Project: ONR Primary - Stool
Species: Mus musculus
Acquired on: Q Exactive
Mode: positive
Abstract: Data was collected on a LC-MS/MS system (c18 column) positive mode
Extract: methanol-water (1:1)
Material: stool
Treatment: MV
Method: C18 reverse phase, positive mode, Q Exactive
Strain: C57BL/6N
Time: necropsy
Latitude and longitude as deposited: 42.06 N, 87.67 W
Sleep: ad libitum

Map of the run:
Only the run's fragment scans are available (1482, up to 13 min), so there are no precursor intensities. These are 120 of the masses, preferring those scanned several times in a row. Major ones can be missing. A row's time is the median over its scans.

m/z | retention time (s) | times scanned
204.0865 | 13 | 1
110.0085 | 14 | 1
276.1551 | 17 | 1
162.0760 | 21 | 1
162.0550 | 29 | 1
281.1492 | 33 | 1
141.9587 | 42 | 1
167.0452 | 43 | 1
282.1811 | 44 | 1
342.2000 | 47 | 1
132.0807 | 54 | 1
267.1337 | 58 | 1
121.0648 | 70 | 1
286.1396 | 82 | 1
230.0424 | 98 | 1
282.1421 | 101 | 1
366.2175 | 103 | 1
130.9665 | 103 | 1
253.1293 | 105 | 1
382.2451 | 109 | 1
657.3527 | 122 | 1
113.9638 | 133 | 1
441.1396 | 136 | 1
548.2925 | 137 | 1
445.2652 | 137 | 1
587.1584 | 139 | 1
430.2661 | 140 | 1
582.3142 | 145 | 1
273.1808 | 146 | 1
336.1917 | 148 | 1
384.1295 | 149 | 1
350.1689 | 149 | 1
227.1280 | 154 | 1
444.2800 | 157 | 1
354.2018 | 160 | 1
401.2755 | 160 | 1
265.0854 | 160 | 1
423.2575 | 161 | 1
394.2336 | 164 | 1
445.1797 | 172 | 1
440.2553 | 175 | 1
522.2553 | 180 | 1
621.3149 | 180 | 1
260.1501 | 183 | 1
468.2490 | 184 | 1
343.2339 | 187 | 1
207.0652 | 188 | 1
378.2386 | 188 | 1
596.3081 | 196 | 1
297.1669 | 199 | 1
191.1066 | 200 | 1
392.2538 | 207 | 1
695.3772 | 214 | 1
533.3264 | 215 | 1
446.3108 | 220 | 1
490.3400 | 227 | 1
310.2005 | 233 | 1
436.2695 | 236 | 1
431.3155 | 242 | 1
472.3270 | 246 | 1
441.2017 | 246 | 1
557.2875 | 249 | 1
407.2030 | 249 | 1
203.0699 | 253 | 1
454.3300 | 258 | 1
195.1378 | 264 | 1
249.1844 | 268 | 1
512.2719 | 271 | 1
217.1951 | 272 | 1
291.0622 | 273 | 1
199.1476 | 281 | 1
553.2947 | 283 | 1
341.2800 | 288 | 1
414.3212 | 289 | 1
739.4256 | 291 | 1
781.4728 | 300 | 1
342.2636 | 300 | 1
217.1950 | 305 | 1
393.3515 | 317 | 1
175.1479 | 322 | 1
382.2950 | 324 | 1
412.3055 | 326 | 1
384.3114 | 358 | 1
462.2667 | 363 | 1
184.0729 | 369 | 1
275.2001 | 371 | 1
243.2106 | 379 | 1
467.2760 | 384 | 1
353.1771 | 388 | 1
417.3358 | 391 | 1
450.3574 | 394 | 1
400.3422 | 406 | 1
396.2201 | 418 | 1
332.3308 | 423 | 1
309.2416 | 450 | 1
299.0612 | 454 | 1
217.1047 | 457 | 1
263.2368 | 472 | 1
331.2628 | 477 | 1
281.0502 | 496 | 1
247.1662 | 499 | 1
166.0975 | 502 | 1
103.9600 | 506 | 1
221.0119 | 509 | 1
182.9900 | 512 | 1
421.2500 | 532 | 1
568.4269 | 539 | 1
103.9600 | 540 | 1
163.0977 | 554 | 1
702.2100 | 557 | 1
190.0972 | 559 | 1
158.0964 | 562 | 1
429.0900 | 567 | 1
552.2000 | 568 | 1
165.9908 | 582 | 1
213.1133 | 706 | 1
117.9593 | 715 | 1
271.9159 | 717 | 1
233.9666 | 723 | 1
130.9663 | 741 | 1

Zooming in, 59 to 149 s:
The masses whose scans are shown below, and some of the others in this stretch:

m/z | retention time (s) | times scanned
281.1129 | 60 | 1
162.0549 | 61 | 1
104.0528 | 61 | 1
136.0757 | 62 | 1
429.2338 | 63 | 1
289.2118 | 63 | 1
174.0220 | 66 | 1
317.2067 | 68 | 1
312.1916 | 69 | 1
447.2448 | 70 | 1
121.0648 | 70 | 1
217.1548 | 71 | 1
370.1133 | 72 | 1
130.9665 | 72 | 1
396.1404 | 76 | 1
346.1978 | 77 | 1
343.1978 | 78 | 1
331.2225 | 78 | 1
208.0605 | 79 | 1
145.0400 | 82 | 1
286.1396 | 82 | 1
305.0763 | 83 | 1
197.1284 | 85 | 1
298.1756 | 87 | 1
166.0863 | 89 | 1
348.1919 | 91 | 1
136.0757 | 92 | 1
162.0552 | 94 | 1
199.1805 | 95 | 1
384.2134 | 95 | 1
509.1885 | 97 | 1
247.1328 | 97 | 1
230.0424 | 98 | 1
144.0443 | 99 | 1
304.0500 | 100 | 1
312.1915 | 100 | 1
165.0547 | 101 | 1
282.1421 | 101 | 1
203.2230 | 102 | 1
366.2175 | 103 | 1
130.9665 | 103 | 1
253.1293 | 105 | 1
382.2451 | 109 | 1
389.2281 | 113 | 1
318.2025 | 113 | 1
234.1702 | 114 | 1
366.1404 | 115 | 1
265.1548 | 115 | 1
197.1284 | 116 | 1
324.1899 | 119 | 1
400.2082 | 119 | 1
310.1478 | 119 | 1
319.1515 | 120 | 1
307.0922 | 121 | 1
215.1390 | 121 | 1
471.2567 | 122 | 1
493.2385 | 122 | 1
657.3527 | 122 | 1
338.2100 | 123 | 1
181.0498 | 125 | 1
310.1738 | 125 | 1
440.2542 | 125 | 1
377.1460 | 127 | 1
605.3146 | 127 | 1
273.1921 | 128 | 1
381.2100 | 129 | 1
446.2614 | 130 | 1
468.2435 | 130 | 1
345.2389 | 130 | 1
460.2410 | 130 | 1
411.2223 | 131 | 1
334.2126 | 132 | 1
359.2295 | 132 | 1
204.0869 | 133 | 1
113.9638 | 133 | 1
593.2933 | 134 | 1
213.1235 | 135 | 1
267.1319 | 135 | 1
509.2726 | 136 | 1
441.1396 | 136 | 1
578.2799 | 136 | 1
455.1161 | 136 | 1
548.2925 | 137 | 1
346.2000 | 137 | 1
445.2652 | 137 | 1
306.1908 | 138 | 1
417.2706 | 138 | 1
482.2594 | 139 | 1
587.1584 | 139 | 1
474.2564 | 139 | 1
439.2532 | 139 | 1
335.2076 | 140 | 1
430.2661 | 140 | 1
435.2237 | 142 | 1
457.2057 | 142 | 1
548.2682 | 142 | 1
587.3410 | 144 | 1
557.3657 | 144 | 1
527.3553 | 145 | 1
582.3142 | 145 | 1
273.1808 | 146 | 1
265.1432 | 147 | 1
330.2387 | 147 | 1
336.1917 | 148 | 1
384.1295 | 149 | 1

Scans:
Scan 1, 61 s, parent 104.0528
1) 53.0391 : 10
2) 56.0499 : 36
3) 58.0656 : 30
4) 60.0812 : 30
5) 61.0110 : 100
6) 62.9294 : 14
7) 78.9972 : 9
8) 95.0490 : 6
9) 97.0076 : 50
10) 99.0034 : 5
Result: The ion is C4H10NS+. May be an in-source fragment. Confidence 1.00.
Assigned peaks:
- 53.0391 = C4H5+
- 56.0499 = C3H6N+ loss of CH4S
- 58.0656 = C3H8N+ loss of CH2S
- 60.0812 = C3H10N+ loss of CS
- 61.0110 = C2H5S+ loss of C2H5N

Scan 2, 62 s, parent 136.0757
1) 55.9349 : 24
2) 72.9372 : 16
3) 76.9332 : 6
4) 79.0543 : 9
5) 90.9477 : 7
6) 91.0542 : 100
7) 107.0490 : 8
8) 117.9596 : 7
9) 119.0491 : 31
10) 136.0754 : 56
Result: The ion is C8H10NO+. Confidence 1.00.
Assigned peaks:
- 79.0543 = C6H7+ loss of C2H3NO
- 91.0542 = C7H7+ loss of CH3NO
- 107.0490 = C7H7O+ loss of CH3N
- 119.0491 = C8H7O+ loss of NH3
- 136.0754 = precursor

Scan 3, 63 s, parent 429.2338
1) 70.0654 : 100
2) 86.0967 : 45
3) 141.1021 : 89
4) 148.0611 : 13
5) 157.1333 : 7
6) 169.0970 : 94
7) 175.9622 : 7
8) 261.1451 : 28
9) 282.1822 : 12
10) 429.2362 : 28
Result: Likely formula C19H32N4O7 ([M+H]+, ion C19H33N4O7+). Confidence 0.99. Class: Polypeptides.
Chance of each structure for C19H32N4O7 [M+H]+:
- CC(C)CC(NC(=O)C(C)NC(=O)C1CCCN1)C(=O)NC(CCC(=O)O)C(=O)O (in silico) 0.13
- CCC(C)C(NC(=O)C(C)NC(=O)C1CCCN1)C(=O)NC(CCC(=O)O)C(=O)O (in silico) 0.05
- other 0.82
Assigned peaks:
- 70.0654 = C4H8N+
- 86.0967 = C5H12N+
- 141.1021 = C7H13N2O+
- 148.0611 = C5H10NO4+
- 157.1333 = C8H17N2O+
- 169.0970 = C8H13N2O2+
- 261.1451 = C11H21N2O5+ loss of C8H12N2O2
- 429.2362 = precursor

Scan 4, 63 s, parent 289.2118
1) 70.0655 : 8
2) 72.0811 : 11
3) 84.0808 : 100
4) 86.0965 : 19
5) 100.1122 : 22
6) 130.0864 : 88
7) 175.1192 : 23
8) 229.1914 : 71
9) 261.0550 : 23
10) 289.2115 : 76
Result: Likely formula C14H28N2O4 ([M+H]+, ion C14H29N2O4+). Confidence 0.93. Class: Carboxylic acids and derivatives.
Assigned peaks:
- 70.0655 = C4H8N+
- 72.0811 = C4H10N+
- 84.0808 = C5H10N+
- 86.0965 = C5H12N+
- 100.1122 = C6H14N+ loss of C8H15NO4
- 130.0864 = C6H12NO2+ loss of C8H17NO2
- 229.1914 = C12H25N2O2+ loss of C2H4O2
- 289.2115 = precursor

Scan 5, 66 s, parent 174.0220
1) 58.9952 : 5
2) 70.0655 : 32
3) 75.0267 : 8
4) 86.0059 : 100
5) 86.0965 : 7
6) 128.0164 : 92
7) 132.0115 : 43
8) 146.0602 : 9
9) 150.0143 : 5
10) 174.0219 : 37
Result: Likely formula C6H7NO3S ([M+H]+, ion C6H8NO3S+). Confidence 0.76.
Chance of each structure for C6H7NO3S [M+H]+:
- CC(=O)C1=NC(C(=O)O)CS1 (in silico) 0.21
- 7-oxo-4-thia-1-azabicyclo[3.2.0]heptane-2-carboxylic acid, O=C(O)C1CSC2CC(=O)N21 0.07
- other 0.72
Assigned peaks:
- 58.9952 = C2H3S+ loss of C4H5NO3
- 70.0655 = C4H8N+ loss of C2O3S
- 75.0267 = C3H7S+ loss of C3HNO3
- 86.0059 = C3H4NS+ loss of C3H4O3
- 128.0164 = C5H6NOS+ loss of CH2O2
- 132.0115 = C4H6NO2S+ loss of C2H2O
- 174.0219 = precursor

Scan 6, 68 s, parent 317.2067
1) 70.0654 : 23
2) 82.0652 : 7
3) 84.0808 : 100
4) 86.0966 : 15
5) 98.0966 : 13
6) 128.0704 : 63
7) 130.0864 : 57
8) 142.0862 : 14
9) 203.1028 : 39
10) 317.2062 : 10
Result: Likely formula C15H28N2O5 ([M+H]+, ion C15H29N2O5+). Confidence 0.88.
Assigned peaks:
- 70.0654 = C4H8N+
- 82.0652 = C5H8N+
- 84.0808 = C5H10N+
- 86.0966 = C5H12N+
- 98.0966 = C6H12N+
- 128.0704 = C6H10NO2+ loss of C9H19NO3
- 130.0864 = C6H12NO2+ loss of C9H17NO3
- 142.0862 = C7H12NO2+ loss of C8H17NO3
- 203.1028 = C8H15N2O4+ loss of C7H14O
- 317.2062 = precursor

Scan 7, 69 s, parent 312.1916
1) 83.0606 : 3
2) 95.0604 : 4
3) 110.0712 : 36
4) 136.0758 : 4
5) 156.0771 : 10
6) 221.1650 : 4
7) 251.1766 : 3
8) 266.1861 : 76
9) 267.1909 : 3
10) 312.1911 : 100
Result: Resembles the [M+H]+ spectrum of a known compound (CCCCCC(C)NC(Cc1cnc[nH]1)C(=O)O, m/z 254.1863); the precursor differs by +C2H2O2. 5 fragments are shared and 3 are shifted. That gives C15H25N3O4 ([M+H]+). The scaffold is a hypothesis.
Assigned peaks:
- 83.0606 = C4H7N2+
- 95.0604 = C5H7N2+
- 110.0712 = C5H8N3+
- 156.0771 = C6H10N3O2+ loss of C9H16O2
- 266.1861 = C14H24N3O2+ loss of CH2O2
- 312.1911 = precursor

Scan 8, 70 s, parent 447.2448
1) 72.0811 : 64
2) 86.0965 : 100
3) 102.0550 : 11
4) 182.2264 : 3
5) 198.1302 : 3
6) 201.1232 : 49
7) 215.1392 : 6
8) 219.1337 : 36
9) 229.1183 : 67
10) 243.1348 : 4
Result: Likely formula C19H34N4O8 ([M+H]+, ion C19H35N4O8+). Confidence 1.00.
Chance of each structure for C19H34N4O8 [M+H]+:
- CCC(C)C(NC(=O)C(CCC(=O)O)NC(=O)C(N)C(C)C)C(=O)NC(CO)C(=O)O (in silico) 0.16
- other 0.84
Assigned peaks:
- 72.0811 = C4H10N+
- 86.0965 = C5H12N+
- 102.0550 = C4H8NO2+
- 201.1232 = C9H17N2O3+
- 215.1392 = C10H19N2O3+
- 219.1337 = C9H19N2O4+
- 229.1183 = C10H17N2O4+

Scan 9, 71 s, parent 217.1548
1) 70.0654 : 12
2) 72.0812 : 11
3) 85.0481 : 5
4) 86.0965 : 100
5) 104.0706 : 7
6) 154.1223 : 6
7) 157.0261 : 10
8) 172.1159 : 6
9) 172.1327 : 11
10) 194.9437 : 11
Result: Likely formula C10H20N2O3 ([M+H]+, ion C10H21N2O3+). Confidence 0.94.
Assigned peaks:
- 70.0654 = C4H8N+ loss of C6H13NO3
- 72.0812 = C4H10N+ loss of C6H11NO3
- 86.0965 = C5H12N+ loss of C5H9NO3
- 104.0706 = C4H10NO2+ loss of C6H11NO
- 154.1223 = C9H16NO+ loss of CH5NO2
- 172.1327 = C9H18NO2+ loss of CH3NO

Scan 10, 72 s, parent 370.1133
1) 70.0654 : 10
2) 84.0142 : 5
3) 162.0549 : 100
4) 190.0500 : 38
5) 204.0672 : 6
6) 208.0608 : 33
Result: The ion is C16H20NO9+. Confidence 1.00.
Assigned peaks:
- 70.0654 = C4H8N+
- 162.0549 = C9H8NO2+
- 190.0500 = C10H8NO3+ loss of C6H12O6
- 208.0608 = C10H10NO4+ loss of C6H10O5

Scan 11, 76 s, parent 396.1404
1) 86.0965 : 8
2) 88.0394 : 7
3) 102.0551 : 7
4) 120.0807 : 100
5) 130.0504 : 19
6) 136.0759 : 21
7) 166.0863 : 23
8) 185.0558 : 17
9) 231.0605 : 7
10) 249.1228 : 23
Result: Likely formula C17H21N3O8 ([M+H]+, ion C17H22N3O8+). Confidence 0.97.
Chance of each structure for C17H21N3O8 [M+H]+:
- Asp-Asp-Phe, NC(CC(=O)O)C(=O)NC(CC(=O)O)C(=O)NC(Cc1ccccc1)C(=O)O 0.44
- other 0.56
Assigned peaks:
- 86.0965 = C5H12N+
- 88.0394 = C3H6NO2+
- 102.0551 = C4H8NO2+
- 120.0807 = C8H10N+
- 130.0504 = C5H8NO3+
- 136.0759 = C8H10NO+
- 166.0863 = C9H12NO2+
- 185.0558 = C7H9N2O4+
- 231.0605 = C8H11N2O6+ loss of C9H11NO2
- 249.1228 = C13H17N2O3+ loss of C4H5NO5

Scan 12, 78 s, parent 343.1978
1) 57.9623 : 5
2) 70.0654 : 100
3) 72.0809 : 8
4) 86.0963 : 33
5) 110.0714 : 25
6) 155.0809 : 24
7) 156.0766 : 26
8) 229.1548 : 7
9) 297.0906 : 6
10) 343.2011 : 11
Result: Likely formula C15H26N4O5 ([M+H]+, ion C15H27N4O5+). Confidence 0.89.
Assigned peaks:
- 70.0654 = C4H8N+
- 72.0809 = C4H10N+
- 86.0963 = C5H12N+
- 110.0714 = C5H8N3+
- 155.0809 = C7H11N2O2+ loss of C8H16N2O3
- 156.0766 = C6H10N3O2+ loss of C9H17NO3
- 229.1548 = C11H21N2O3+ loss of C4H6N2O2
- 343.2011 = precursor

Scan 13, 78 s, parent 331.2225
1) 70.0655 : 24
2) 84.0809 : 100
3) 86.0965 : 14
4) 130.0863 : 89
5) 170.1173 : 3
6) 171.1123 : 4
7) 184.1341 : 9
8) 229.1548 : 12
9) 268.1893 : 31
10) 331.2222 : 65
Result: Likely formula C16H30N2O5 ([M+H]+, ion C16H31N2O5+). Confidence 0.97.
Assigned peaks:
- 70.0655 = C4H8N+
- 84.0809 = C5H10N+
- 86.0965 = C5H12N+
- 130.0863 = C6H12NO2+
- 171.1123 = C8H15N2O2+ loss of C8H16O3
- 184.1341 = C10H18NO2+ loss of C6H13NO3
- 229.1548 = C11H21N2O3+ loss of C5H10O2
- 331.2222 = precursor

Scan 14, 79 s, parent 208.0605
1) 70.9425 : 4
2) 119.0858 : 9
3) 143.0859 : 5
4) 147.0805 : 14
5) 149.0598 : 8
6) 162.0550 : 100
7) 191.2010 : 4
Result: The ion is C10H10NO4+. Confidence 0.92.
Assigned peaks:
- 149.0598 = C9H9O2+ loss of CHNO2
- 162.0550 = C9H8NO2+ loss of CH2O2

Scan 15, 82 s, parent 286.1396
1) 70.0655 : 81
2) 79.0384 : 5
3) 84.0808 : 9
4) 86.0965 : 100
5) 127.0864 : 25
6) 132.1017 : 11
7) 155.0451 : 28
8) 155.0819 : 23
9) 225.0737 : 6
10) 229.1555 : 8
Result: Ion formula probably C12H20N3O5+. The call may need more than this one scan. Confidence 0.69.
Assigned peaks:
- 70.0655 = C4H8N+
- 79.0384 = C2H7O3+
- 84.0808 = C5H10N+
- 86.0965 = C5H12N+
- 127.0864 = C6H11N2O+ loss of C6H9NO4
- 132.1017 = C6H14NO2+ loss of C6H6N2O3
- 155.0451 = C6H7N2O3+ loss of C6H13NO2
- 155.0819 = C7H11N2O2+ loss of C5H9NO3

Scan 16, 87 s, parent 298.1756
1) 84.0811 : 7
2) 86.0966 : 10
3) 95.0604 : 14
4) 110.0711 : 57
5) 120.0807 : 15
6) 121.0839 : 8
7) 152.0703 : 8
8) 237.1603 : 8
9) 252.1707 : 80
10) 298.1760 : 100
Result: Ion formula probably C14H24N3O4+. Confidence 0.64.
Chance of each structure for C14H23N3O4 [M+H]+:
- O=C(CCCCCCCO)NC(Cc1cnc[nH]1)C(=O)O (in silico) 0.06
- CCCCCCC(O)C(=O)NC(Cc1cnc[nH]1)C(=O)O (in silico) 0.05
- other 0.89
Assigned peaks:
- 84.0811 = C5H10N+
- 86.0966 = C5H12N+
- 95.0604 = C5H7N2+
- 110.0711 = C5H8N3+ loss of C9H16O4
- 120.0807 = C8H10N+ loss of C6H14N2O4
- 152.0703 = C8H10NO2+ loss of C6H14N2O2
- 237.1603 = C13H21N2O2+ loss of CH3NO2
- 252.1707 = C13H22N3O2+ loss of CH2O2
- 298.1760 = precursor

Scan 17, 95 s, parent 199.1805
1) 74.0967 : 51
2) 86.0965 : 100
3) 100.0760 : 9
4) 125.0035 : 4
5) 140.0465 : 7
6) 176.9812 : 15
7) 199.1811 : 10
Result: The ion is C11H23N2O+. Confidence 0.98.
Assigned peaks:
- 74.0967 = C4H12N+ loss of C7H11NO
- 86.0965 = C5H12N+ loss of C6H11NO
- 100.0760 = C5H10NO+ loss of C6H13N
- 199.1811 = precursor

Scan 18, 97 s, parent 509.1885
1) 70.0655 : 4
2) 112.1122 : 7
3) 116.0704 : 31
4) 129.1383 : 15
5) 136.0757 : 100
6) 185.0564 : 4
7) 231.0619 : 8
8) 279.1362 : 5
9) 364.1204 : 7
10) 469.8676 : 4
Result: Likely formula C22H28N4O10 ([M+H]+, ion C22H29N4O10+). Confidence 0.95.
Chance of each structure for C22H28N4O10 [M+H]+:
- NC(CC(=O)O)C(=O)NC(CC(=O)O)C(=O)NC(Cc1ccc(O)cc1)C(=O)N1CCCC1C(=O)O (in silico) 0.22
- other 0.78
Assigned peaks:
- 70.0655 = C4H8N+
- 112.1122 = C7H14N+
- 116.0704 = C5H10NO2+
- 129.1383 = C7H17N2+
- 136.0757 = C8H10NO+
- 231.0619 = C8H11N2O6+

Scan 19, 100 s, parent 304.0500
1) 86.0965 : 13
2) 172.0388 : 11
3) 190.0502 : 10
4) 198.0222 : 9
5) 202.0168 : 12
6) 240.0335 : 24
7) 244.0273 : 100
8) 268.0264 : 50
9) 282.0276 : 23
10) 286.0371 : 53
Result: Likely formula C11H13NO7S ([M+H]+, ion C11H14NO7S+). Confidence 0.73.
Assigned peaks:
- 172.0388 = C10H6NO2+
- 190.0502 = C10H8NO3+
- 198.0222 = C8H8NO3S+ loss of C3H6O4
- 202.0168 = C7H8NO4S+ loss of C4H6O3
- 244.0273 = C9H10NO5S+ loss of C2H4O2
- 268.0264 = C11H10NO5S+ loss of 2 H2O
- 286.0371 = C11H12NO6S+ loss of H2O

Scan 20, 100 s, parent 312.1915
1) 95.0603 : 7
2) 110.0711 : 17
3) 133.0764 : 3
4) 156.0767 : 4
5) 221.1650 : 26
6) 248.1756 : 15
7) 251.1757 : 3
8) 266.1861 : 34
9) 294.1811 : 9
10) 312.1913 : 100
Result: Likely formula C15H25N3O4 ([M+H]+, ion C15H26N3O4+). Confidence 0.95.
Chance of each structure for C15H25N3O4 [M+H]+:
- CCCCCC1OC(O)CC1n1cnc(CC(N)C(=O)O)c1 0.21
- 3-hydroxynonanoyl histidine, CCCCCCC(O)CC(=O)NC(Cc1cnc[nH]1)C(=O)O (in silico) 0.04
- other 0.75
Assigned peaks:
- 95.0603 = C5H7N2+
- 110.0711 = C5H8N3+
- 133.0764 = C8H9N2+ loss of C7H17NO4
- 156.0767 = C6H10N3O2+ loss of C9H16O2
- 221.1650 = C13H21N2O+ loss of C2H5NO3
- 248.1756 = C14H22N3O+ loss of CH2O2 + H2O
- 251.1757 = C14H23N2O2+ loss of CH3NO2
- 266.1861 = C14H24N3O2+ loss of CH2O2
- 294.1811 = C15H24N3O3+ loss of H2O
- 312.1913 = precursor

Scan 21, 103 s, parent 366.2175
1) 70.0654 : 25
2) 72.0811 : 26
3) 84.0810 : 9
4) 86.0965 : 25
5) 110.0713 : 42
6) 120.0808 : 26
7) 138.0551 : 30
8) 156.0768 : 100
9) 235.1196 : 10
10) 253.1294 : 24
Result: Ion C22H28N3O2+; neutral C22H27N3O2, RDBE 11; structure open.
Assigned peaks:
- 70.0654 = C4H8N+
- 72.0811 = C4H10N+
- 84.0810 = C5H10N+
- 86.0965 = C5H12N+
- 110.0713 = C5H8N3+
- 120.0808 = C8H10N+
- 138.0551 = C7H8NO2+
- 156.0768 = C6H10N3O2+

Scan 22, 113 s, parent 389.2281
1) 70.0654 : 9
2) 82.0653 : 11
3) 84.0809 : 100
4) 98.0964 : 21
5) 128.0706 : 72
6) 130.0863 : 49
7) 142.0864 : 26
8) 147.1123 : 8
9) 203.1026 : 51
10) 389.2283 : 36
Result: Likely formula C18H32N2O7 ([M+H]+, ion C18H33N2O7+). Confidence 0.95. Class: Carboxylic acids and derivatives.
Assigned peaks:
- 70.0654 = C4H8N+
- 82.0653 = C5H8N+
- 84.0809 = C5H10N+
- 98.0964 = C6H12N+
- 128.0706 = C6H10NO2+
- 130.0863 = C6H12NO2+
- 142.0864 = C7H12NO2+
- 147.1123 = C6H15N2O2+
- 203.1026 = C8H15N2O4+ loss of C10H18O3
- 389.2283 = precursor

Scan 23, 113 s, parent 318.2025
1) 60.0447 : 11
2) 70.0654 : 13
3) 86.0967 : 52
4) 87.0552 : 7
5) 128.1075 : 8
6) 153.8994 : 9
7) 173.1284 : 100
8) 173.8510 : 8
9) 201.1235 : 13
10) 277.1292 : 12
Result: Likely formula C14H27N3O5 ([M+H]+, ion C14H28N3O5+). Confidence 0.96.
Chance of each structure for C14H27N3O5 [M+H]+:
- Ser-Ile-Val, CCC(C)C(NC(=O)C(N)CO)C(=O)NC(C(=O)O)C(C)C 0.35
- Ser-Leu-Val, CC(C)CC(NC(=O)C(N)CO)C(=O)NC(C(=O)O)C(C)C 0.11
- other 0.54
Assigned peaks:
- 60.0447 = C2H6NO+
- 70.0654 = C4H8N+
- 86.0967 = C5H12N+
- 87.0552 = C3H7N2O+
- 128.1075 = C7H14NO+ loss of C7H14N2O4
- 173.1284 = C8H17N2O2+ loss of C6H11NO3
- 201.1235 = C9H17N2O3+ loss of C5H11NO2

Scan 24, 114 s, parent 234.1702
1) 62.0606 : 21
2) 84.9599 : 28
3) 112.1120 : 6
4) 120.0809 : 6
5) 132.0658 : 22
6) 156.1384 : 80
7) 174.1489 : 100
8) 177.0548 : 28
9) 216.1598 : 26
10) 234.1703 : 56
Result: Likely formula C11H23NO4 ([M+H]+, ion C11H24NO4+). Confidence 0.97.
Chance of each structure for C11H23NO4 [M+H]+:
- CCCCCC(O)C(CC(=O)O)NCCO (in silico) 0.10
- other 0.90
Assigned peaks:
- 62.0606 = C2H8NO+ loss of C9H16O3
- 112.1120 = C7H14N+ loss of C4H10O4
- 120.0809 = C8H10N+
- 132.0658 = C5H10NO3+ loss of C6H14O
- 156.1384 = C9H18NO+ loss of C2H6O3
- 174.1489 = C9H20NO2+ loss of C2H4O2
- 216.1598 = C11H22NO3+ loss of H2O
- 234.1703 = precursor

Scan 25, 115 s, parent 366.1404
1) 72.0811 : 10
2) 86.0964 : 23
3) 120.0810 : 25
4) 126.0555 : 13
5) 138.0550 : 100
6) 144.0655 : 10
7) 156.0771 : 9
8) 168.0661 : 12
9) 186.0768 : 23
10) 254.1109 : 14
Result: Likely Gal.beta.1-4GlcNAc, CC(=O)NC1C(O)OC(CO)C(OC2OC(CO)C(O)C(O)C2O)C1O or a close isomer (C14H25NO11, [M+H-H2O]+). Confidence 0.89.
Chance of each structure for C14H25NO11 [M+H-H2O]+:
- Gal.beta.1-4GlcNAc, CC(=O)NC1C(O)OC(CO)C(OC2OC(CO)C(O)C(O)C2O)C1O 0.35
- Glycan Lacto-N-biose, CC(=O)NC1C(O)OC(CO)C(O)C1OC1OC(CO)C(O)C(O)C1O 0.06
- other 0.59
Assigned peaks:
- 72.0811 = C4H10N+
- 86.0964 = C5H12N+
- 120.0810 = C8H10N+
- 126.0555 = C6H8NO2+
- 138.0550 = C7H8NO2+
- 144.0655 = C6H10NO3+
- 168.0661 = C8H10NO3+ loss of C6H14O7
- 186.0768 = C8H12NO4+ loss of C6H12O6

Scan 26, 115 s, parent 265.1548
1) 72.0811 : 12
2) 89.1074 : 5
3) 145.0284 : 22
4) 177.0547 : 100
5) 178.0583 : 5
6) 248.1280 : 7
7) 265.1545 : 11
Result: Feruloylputrescine, C14H20N2O3, [M+H]+, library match (level 2). SMILES COc1cc(C=CC(=O)NCCCCN)ccc1O.
Assigned peaks:
- 72.0811 = C4H10N+ loss of C10H11NO3
- 89.1074 = C4H13N2+ loss of C10H8O3
- 145.0284 = C9H5O2+
- 177.0547 = C10H9O3+ feruloyl acylium
- 248.1280 = C14H18NO3+ loss of NH3
- 265.1545 = precursor

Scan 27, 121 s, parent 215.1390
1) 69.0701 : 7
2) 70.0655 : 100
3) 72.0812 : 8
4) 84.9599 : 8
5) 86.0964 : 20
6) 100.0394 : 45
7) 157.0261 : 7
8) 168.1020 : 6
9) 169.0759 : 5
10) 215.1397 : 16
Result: Likely formula C10H18N2O3 ([M+H]+, ion C10H19N2O3+). Confidence 0.92.
Chance of each structure for C10H18N2O3 [M+H]+:
- H-Pro-Val-OH, CC(C)C(NC(=O)C1CCCN1)C(=O)O 0.47
- other 0.53
Assigned peaks:
- 69.0701 = C5H9+ loss of C5H10N2O3
- 70.0655 = C4H8N+ loss of C6H11NO3
- 72.0812 = C4H10N+ loss of C6H9NO3
- 86.0964 = C5H12N+ loss of C5H7NO3
- 100.0394 = C4H6NO2+ loss of C6H13NO
- 168.1020 = C9H14NO2+ loss of CH5NO
- 215.1397 = precursor

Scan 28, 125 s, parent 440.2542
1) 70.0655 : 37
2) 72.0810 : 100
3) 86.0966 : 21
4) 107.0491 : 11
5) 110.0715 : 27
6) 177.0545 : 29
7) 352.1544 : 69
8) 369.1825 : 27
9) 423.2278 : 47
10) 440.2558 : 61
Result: Precursor ion composition C25H34N3O4+; no structure assigned.
Assigned peaks:
- 70.0655 = C4H8N+
- 72.0810 = C4H10N+
- 86.0966 = C5H12N+
- 107.0491 = C7H7O+
- 110.0715 = C5H8N3+
- 177.0545 = C10H9O3+
- 352.1544 = C21H22NO4+ loss of C4H12N2
- 423.2278 = C25H31N2O4+ loss of NH3
- 440.2558 = precursor

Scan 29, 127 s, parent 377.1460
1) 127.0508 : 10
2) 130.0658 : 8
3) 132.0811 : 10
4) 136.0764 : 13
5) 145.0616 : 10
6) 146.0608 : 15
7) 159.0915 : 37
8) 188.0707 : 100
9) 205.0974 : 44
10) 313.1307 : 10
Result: Likely NC(CC(=O)O)C(=O)NCC(=O)NC(Cc1c[nH]c2ccccc12)C(=O)O or a close isomer (C17H20N4O6, [M+H]+). Confidence 0.73.
Assigned peaks:
- 127.0508 = C5H7N2O2+
- 130.0658 = C9H8N+
- 132.0811 = C9H10N+
- 136.0764 = C8H10NO+
- 145.0616 = C5H9N2O3+
- 146.0608 = C9H8NO+
- 159.0915 = C10H11N2+
- 188.0707 = C11H10NO2+ loss of C6H11N3O4
- 205.0974 = C11H13N2O2+ loss of C6H8N2O4

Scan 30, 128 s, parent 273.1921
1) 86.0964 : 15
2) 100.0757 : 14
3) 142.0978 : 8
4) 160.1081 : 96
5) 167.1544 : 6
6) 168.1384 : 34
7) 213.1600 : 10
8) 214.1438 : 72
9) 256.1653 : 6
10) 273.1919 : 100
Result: Likely formula C12H24N4O3 ([M+H]+, ion C12H25N4O3+). Confidence 0.98.
Chance of each structure for C12H24N4O3 [M+H]+:
- CCC(C)C(NC(=O)CCCCNC(=N)N)C(=O)O (in silico) 0.18
- CC(C)CC(NC(=O)CCCCNC(=N)N)C(=O)O (in silico) 0.04
- other 0.78
Assigned peaks:
- 86.0964 = C5H12N+ loss of C7H13N3O3
- 100.0757 = C5H10NO+ loss of C7H15N3O2
- 142.0978 = C6H12N3O+ loss of C6H13NO2
- 160.1081 = C6H14N3O2+ loss of C6H11NO
- 167.1544 = C10H19N2+ loss of C2H6N2O3
- 168.1384 = C10H18NO+ loss of C2H7N3O2
- 213.1600 = C11H21N2O2+ loss of CH4N2O
- 214.1438 = C11H20NO3+ loss of CH5N3
- 256.1653 = C12H22N3O3+ loss of NH3
- 273.1919 = precursor

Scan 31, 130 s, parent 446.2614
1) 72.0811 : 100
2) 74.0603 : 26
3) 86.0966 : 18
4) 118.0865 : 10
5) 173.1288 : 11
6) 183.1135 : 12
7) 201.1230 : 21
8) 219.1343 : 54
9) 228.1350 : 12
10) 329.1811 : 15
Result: Likely formula C19H35N5O7 ([M+H]+, ion C19H36N5O7+). Confidence 0.76.
Assigned peaks:
- 72.0811 = C4H10N+
- 74.0603 = C3H8NO+
- 86.0966 = C5H12N+
- 118.0865 = C5H12NO2+
- 173.1288 = C8H17N2O2+
- 183.1135 = C9H15N2O2+
- 201.1230 = C9H17N2O3+
- 219.1343 = C9H19N2O4+
- 228.1350 = C10H18N3O3+
- 329.1811 = C14H25N4O5+ loss of C5H11NO2

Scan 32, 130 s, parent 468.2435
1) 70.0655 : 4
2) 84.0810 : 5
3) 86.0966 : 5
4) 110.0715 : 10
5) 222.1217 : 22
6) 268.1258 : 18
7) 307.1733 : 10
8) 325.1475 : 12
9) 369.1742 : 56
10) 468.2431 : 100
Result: Comes out with scan 31, and together they fit one molecule, C19H35N5O7, as [M+H]+ there and [M+Na]+ here. So this ion is probably C19H35N5NaO7+.
Assigned peaks:
- 70.0655 = C4H8N+
- 84.0810 = C5H10N+
- 86.0966 = C5H12N+
- 110.0715 = C5H8N3+
- 222.1217 = C9H17N3NaO2+
- 307.1733 = C13H24N4NaO3+ loss of C6H11NO4
- 325.1475 = C12H22N4NaO5+ loss of C7H13NO2
- 369.1742 = C14H26N4NaO6+ loss of C5H9NO
- 468.2431 = precursor

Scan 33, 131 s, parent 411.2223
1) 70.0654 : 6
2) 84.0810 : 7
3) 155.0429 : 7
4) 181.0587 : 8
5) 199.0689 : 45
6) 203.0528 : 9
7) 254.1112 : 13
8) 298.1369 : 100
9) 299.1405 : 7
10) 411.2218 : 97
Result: Fragments with one fitting formula: 84.0810 C5H10N+, 70.0654 C4H8N+.

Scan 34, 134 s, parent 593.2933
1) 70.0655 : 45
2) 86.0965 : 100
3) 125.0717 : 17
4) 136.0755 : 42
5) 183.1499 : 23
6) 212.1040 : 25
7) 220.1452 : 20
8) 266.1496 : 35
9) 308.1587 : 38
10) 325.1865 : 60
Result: Fragments with one fitting formula: 136.0755 C8H10NO+, 86.0965 C5H12N+, 70.0655 C4H8N+. Often a marker: 136.0755 (tyrosine immonium), 86.0965 (leucine or isoleucine immonium), 70.0655 (proline immonium); isomers are possible.

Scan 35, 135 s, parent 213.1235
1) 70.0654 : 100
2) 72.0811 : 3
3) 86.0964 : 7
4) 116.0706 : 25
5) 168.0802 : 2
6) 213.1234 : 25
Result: Likely formula C10H16N2O3 ([M+H]+, ion C10H17N2O3+). Confidence 1.00. Class: Carboxylic acids and derivatives.
Chance of each structure for C10H16N2O3 [M+H]+:
- Pro-Pro, O=C(O)C1CCCN1C(=O)C1CCCN1 0.36
- other 0.64
Assigned peaks:
- 70.0654 = C4H8N+ loss of C6H9NO3
- 86.0964 = C5H12N+ loss of C5H5NO3
- 116.0706 = C5H10NO2+ loss of C5H7NO
- 213.1234 = precursor

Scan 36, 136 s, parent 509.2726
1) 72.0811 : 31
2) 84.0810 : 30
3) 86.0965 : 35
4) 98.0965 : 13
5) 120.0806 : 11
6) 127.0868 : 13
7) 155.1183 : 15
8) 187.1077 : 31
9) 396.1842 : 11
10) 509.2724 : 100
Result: Fragments with one fitting formula: 155.1183 C8H15N2O+, 127.0868 C6H11N2O+, 120.0806 C8H10N+, 98.0965 C6H12N+, 86.0965 C5H12N+, 84.0810 C5H10N+, 72.0811 C4H10N+. Often a marker: 120.0806 (phenylalanine immonium), 86.0965 (leucine or isoleucine immonium), 84.0810 (lysine or pipecolate immonium); isomers are possible.

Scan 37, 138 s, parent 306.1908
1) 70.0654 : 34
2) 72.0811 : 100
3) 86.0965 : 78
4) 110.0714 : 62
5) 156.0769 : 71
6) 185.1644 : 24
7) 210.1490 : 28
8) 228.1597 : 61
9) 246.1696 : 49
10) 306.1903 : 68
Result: The ion is C14H28NO6+. Confidence 0.95.
Assigned peaks:
- 70.0654 = C4H8N+
- 72.0811 = C4H10N+
- 86.0965 = C5H12N+
- 210.1490 = C12H20NO2+
- 228.1597 = C12H22NO3+ loss of C2H6O3
- 246.1696 = C12H24NO4+ loss of C2H4O2
- 306.1903 = precursor

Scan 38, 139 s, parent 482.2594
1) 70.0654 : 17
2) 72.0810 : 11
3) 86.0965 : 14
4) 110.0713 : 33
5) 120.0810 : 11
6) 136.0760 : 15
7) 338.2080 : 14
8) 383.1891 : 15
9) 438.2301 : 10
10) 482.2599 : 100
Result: Likely formula C20H37N5O7 ([M+Na]+, ion C20H37N5NaO7+). Another ion of the same compound would help confirm this. Confidence 0.78.
Assigned peaks:
- 70.0654 = C4H8N+
- 72.0810 = C4H10N+
- 86.0965 = C5H12N+
- 110.0713 = C5H8N3+
- 120.0810 = C8H10N+
- 136.0760 = C8H10NO+
- 338.2080 = C17H28N3O4+ loss of C3H9N2NaO3
- 383.1891 = C15H28N4NaO6+ loss of C5H9NO
- 482.2599 = precursor

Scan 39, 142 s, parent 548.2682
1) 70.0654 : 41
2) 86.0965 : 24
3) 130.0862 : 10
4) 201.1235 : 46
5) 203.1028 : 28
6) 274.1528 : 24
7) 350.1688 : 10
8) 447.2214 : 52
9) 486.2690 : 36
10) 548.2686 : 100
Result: Fragments with one fitting formula: 130.0862 C6H12NO2+, 86.0965 C5H12N+, 70.0654 C4H8N+. Often a marker: 86.0965 (leucine or isoleucine immonium), 70.0654 (proline immonium); isomers are possible.

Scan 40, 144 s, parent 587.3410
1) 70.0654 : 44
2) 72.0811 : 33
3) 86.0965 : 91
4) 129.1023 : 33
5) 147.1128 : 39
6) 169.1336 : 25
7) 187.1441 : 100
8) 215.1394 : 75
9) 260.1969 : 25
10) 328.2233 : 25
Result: Tentative formulas, best first: C26H47N6O9+, score 0.15. Fragments with one fitting formula: 169.1336 C9H17N2O+, 147.1128 C6H15N2O2+, 129.1023 C6H13N2O+, 86.0965 C5H12N+, 72.0811 C4H10N+, 70.0654 C4H8N+. Often a marker: 86.0965 (leucine or isoleucine immonium), 70.0654 (proline immonium); isomers are possible.

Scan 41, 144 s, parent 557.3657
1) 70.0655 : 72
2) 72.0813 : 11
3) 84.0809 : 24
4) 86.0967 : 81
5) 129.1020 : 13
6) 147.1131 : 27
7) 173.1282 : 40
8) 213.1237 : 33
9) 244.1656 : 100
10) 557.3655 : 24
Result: Tentative formulas, best first: C26H49N6O7+, score 0.16. Fragments with one fitting formula: 173.1282 C8H17N2O2+, 147.1131 C6H15N2O2+, 129.1020 C6H13N2O+, 86.0967 C5H12N+, 84.0809 C5H10N+, 72.0813 C4H10N+, 70.0655 C4H8N+. Often a marker: 86.0967 (leucine or isoleucine immonium), 84.0809 (lysine or pipecolate immonium), 70.0655 (proline immonium); isomers are possible.

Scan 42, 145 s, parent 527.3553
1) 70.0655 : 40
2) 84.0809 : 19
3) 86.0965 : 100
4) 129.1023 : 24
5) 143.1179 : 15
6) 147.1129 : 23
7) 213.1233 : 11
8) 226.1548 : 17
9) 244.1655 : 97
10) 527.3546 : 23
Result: Likely formula C25H46N6O6 ([M+H]+, ion C25H47N6O6+). Confidence 0.79.
Chance of each structure for C25H46N6O6 [M+H]+:
- CC(=O)NCCCCC(NC(=O)C(N)CC(C)C)C(=O)N1CCCC1C(=O)NC(CCCCN)C(=O)O (in silico) 0.11
- other 0.89
Assigned peaks:
- 70.0655 = C4H8N+
- 84.0809 = C5H10N+
- 86.0965 = C5H12N+
- 129.1023 = C6H13N2O+
- 143.1179 = C7H15N2O+
- 147.1129 = C6H15N2O2+
- 213.1233 = C10H17N2O3+
- 226.1548 = C11H20N3O2+
- 244.1655 = C11H22N3O3+
- 527.3546 = precursor

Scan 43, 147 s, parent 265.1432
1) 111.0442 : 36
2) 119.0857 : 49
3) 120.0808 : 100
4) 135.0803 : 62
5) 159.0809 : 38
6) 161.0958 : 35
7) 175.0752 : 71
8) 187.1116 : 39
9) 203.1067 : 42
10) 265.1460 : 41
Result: Neutral losses: C6H10O4 to 119.0857. Fragments with one fitting formula: 135.0803 C9H11O+, 120.0808 C8H10N+, 119.0857 C9H11+, 111.0442 C6H7O2+. Often a marker: 120.0808 (phenylalanine immonium); isomers are possible.

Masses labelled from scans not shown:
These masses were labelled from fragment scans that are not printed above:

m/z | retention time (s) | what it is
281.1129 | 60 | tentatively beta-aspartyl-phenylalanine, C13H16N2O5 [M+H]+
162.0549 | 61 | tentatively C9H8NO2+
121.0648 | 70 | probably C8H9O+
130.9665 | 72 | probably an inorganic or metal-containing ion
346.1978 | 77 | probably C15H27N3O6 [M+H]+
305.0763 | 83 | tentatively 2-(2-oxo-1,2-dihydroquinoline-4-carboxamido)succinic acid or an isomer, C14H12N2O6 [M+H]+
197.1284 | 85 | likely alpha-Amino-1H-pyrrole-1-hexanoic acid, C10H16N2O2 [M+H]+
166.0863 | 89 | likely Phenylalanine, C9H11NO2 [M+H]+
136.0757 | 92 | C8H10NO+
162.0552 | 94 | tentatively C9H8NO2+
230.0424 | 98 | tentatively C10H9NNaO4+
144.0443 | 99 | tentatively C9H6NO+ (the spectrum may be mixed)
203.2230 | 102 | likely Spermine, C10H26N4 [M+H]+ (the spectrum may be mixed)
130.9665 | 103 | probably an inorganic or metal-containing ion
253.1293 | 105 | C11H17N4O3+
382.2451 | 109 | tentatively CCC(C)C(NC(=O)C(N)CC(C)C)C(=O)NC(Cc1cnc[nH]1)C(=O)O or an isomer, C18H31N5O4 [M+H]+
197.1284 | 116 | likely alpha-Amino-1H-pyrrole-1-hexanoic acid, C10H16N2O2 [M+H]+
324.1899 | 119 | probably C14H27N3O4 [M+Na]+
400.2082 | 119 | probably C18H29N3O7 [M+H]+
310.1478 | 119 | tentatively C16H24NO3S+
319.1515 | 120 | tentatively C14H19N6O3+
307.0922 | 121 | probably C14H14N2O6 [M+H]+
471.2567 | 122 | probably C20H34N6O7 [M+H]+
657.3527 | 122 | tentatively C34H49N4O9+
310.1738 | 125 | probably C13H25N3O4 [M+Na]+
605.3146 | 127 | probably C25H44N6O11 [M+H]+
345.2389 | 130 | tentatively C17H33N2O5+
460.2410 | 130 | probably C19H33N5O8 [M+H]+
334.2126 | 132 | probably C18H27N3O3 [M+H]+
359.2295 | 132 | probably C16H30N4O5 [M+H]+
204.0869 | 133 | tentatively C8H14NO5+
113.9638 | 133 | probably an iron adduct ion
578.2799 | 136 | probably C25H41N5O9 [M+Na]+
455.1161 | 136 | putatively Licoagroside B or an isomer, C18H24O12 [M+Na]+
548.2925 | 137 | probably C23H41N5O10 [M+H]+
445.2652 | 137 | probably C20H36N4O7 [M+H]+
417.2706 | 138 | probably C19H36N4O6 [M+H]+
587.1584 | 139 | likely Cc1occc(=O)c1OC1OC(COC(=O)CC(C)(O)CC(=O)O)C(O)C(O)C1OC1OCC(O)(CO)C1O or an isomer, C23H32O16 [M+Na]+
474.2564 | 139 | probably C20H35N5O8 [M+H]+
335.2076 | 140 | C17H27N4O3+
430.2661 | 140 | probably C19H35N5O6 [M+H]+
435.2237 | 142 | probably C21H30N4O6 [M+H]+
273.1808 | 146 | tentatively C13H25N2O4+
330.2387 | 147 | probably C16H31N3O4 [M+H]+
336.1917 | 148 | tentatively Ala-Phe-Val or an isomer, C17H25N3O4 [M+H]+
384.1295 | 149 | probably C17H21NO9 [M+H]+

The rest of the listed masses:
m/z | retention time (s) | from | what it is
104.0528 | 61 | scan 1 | C4H10NS+
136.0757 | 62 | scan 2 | C8H10NO+
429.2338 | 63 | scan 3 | probably C19H32N4O7 [M+H]+
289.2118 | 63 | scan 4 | probably C14H28N2O4 [M+H]+
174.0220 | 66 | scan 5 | probably C6H7NO3S [M+H]+
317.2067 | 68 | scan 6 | probably C15H28N2O5 [M+H]+
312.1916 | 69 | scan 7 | probably C15H25N3O4 [M+H]+
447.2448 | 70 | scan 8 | probably C19H34N4O8 [M+H]+
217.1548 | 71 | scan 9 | probably C10H20N2O3 [M+H]+
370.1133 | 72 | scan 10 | C16H20NO9+
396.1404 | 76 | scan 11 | probably C17H21N3O8 [M+H]+
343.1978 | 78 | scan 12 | probably C15H26N4O5 [M+H]+
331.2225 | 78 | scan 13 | probably C16H30N2O5 [M+H]+
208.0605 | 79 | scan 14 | C10H10NO4+
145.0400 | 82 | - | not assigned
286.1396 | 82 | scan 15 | tentatively C12H20N3O5+
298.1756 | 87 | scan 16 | tentatively C14H24N3O4+
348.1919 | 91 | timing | probably [2M+NH4]+ of the molecule that gives 166.0863 (likely Phenylalanine)
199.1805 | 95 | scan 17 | C11H23N2O+
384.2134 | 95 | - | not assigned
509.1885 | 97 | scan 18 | probably C22H28N4O10 [M+H]+
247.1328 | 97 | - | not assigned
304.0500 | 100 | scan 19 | probably C11H13NO7S [M+H]+
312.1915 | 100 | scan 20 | probably C15H25N3O4 [M+H]+
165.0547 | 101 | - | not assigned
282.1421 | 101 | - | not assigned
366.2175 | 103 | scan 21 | C22H28N3O2+
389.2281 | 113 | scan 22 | probably C18H32N2O7 [M+H]+
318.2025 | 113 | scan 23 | probably C14H27N3O5 [M+H]+
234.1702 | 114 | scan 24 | probably C11H23NO4 [M+H]+
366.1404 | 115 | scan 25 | likely Gal.beta.1-4GlcNAc or an isomer, C14H25NO11 [M+H-H2O]+
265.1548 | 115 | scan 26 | putatively Feruloylputrescine, C14H20N2O3 [M+H]+
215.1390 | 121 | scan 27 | probably C10H18N2O3 [M+H]+
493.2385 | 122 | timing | probably [M+Na]+ of the molecule that gives 471.2567 (C20H34N6O7)
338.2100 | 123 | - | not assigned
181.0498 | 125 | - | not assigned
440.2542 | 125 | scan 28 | C25H34N3O4+
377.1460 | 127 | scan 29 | likely NC(CC(=O)O)C(=O)NCC(=O)NC(Cc1c[nH]c2ccccc12)C(=O)O or an isomer, C17H20N4O6 [M+H]+
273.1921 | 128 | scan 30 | probably C12H24N4O3 [M+H]+
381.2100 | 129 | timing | probably [M+Na]+ of the molecule that gives 359.2295 (C16H30N4O5)
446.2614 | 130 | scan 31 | probably C19H35N5O7 [M+H]+
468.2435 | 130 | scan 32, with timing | probably [M+Na]+ of the molecule that gives 446.2614 (C19H35N5O7)
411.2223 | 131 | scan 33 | not assigned
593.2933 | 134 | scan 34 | not assigned
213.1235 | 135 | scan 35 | probably C10H16N2O3 [M+H]+
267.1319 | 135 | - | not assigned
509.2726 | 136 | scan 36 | not assigned
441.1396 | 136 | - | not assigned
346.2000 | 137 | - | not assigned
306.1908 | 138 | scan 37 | C14H28NO6+
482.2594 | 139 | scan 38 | probably C20H37N5O7 [M+Na]+
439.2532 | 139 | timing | probably [M+Na]+ of the molecule that gives 417.2706 (C19H36N4O6)
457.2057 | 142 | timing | probably [M+Na]+ of the molecule that gives 435.2237 (C21H30N4O6)
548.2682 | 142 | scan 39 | not assigned
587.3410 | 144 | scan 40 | not assigned
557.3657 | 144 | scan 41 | not assigned
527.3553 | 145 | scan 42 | probably C25H46N6O6 [M+H]+
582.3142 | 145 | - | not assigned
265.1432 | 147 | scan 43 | not assigned

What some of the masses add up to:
- At 89 s, 2 masses probably come from one molecule, likely Phenylalanine (C9H11NO2): 166.0863 [M+H]+ and 348.1919 [2M+NH4]+.
- At 122 s, 2 masses probably come from one molecule, C20H34N6O7: 471.2567 [M+H]+ and 493.2385 [M+Na]+.
- At 130 s, 2 masses probably come from one molecule, C19H35N5O7: 446.2614 [M+H]+ and 468.2435 [M+Na]+.
- At 132 s, 2 masses probably come from one molecule, C16H30N4O5: 359.2295 [M+H]+ and 381.2100 [M+Na]+.
- At 138 s, 2 masses probably come from one molecule, C19H36N4O6: 417.2706 [M+H]+ and 439.2532 [M+Na]+.
- At 142 s, 2 masses probably come from one molecule, C21H30N4O6: 435.2237 [M+H]+ and 457.2057 [M+Na]+.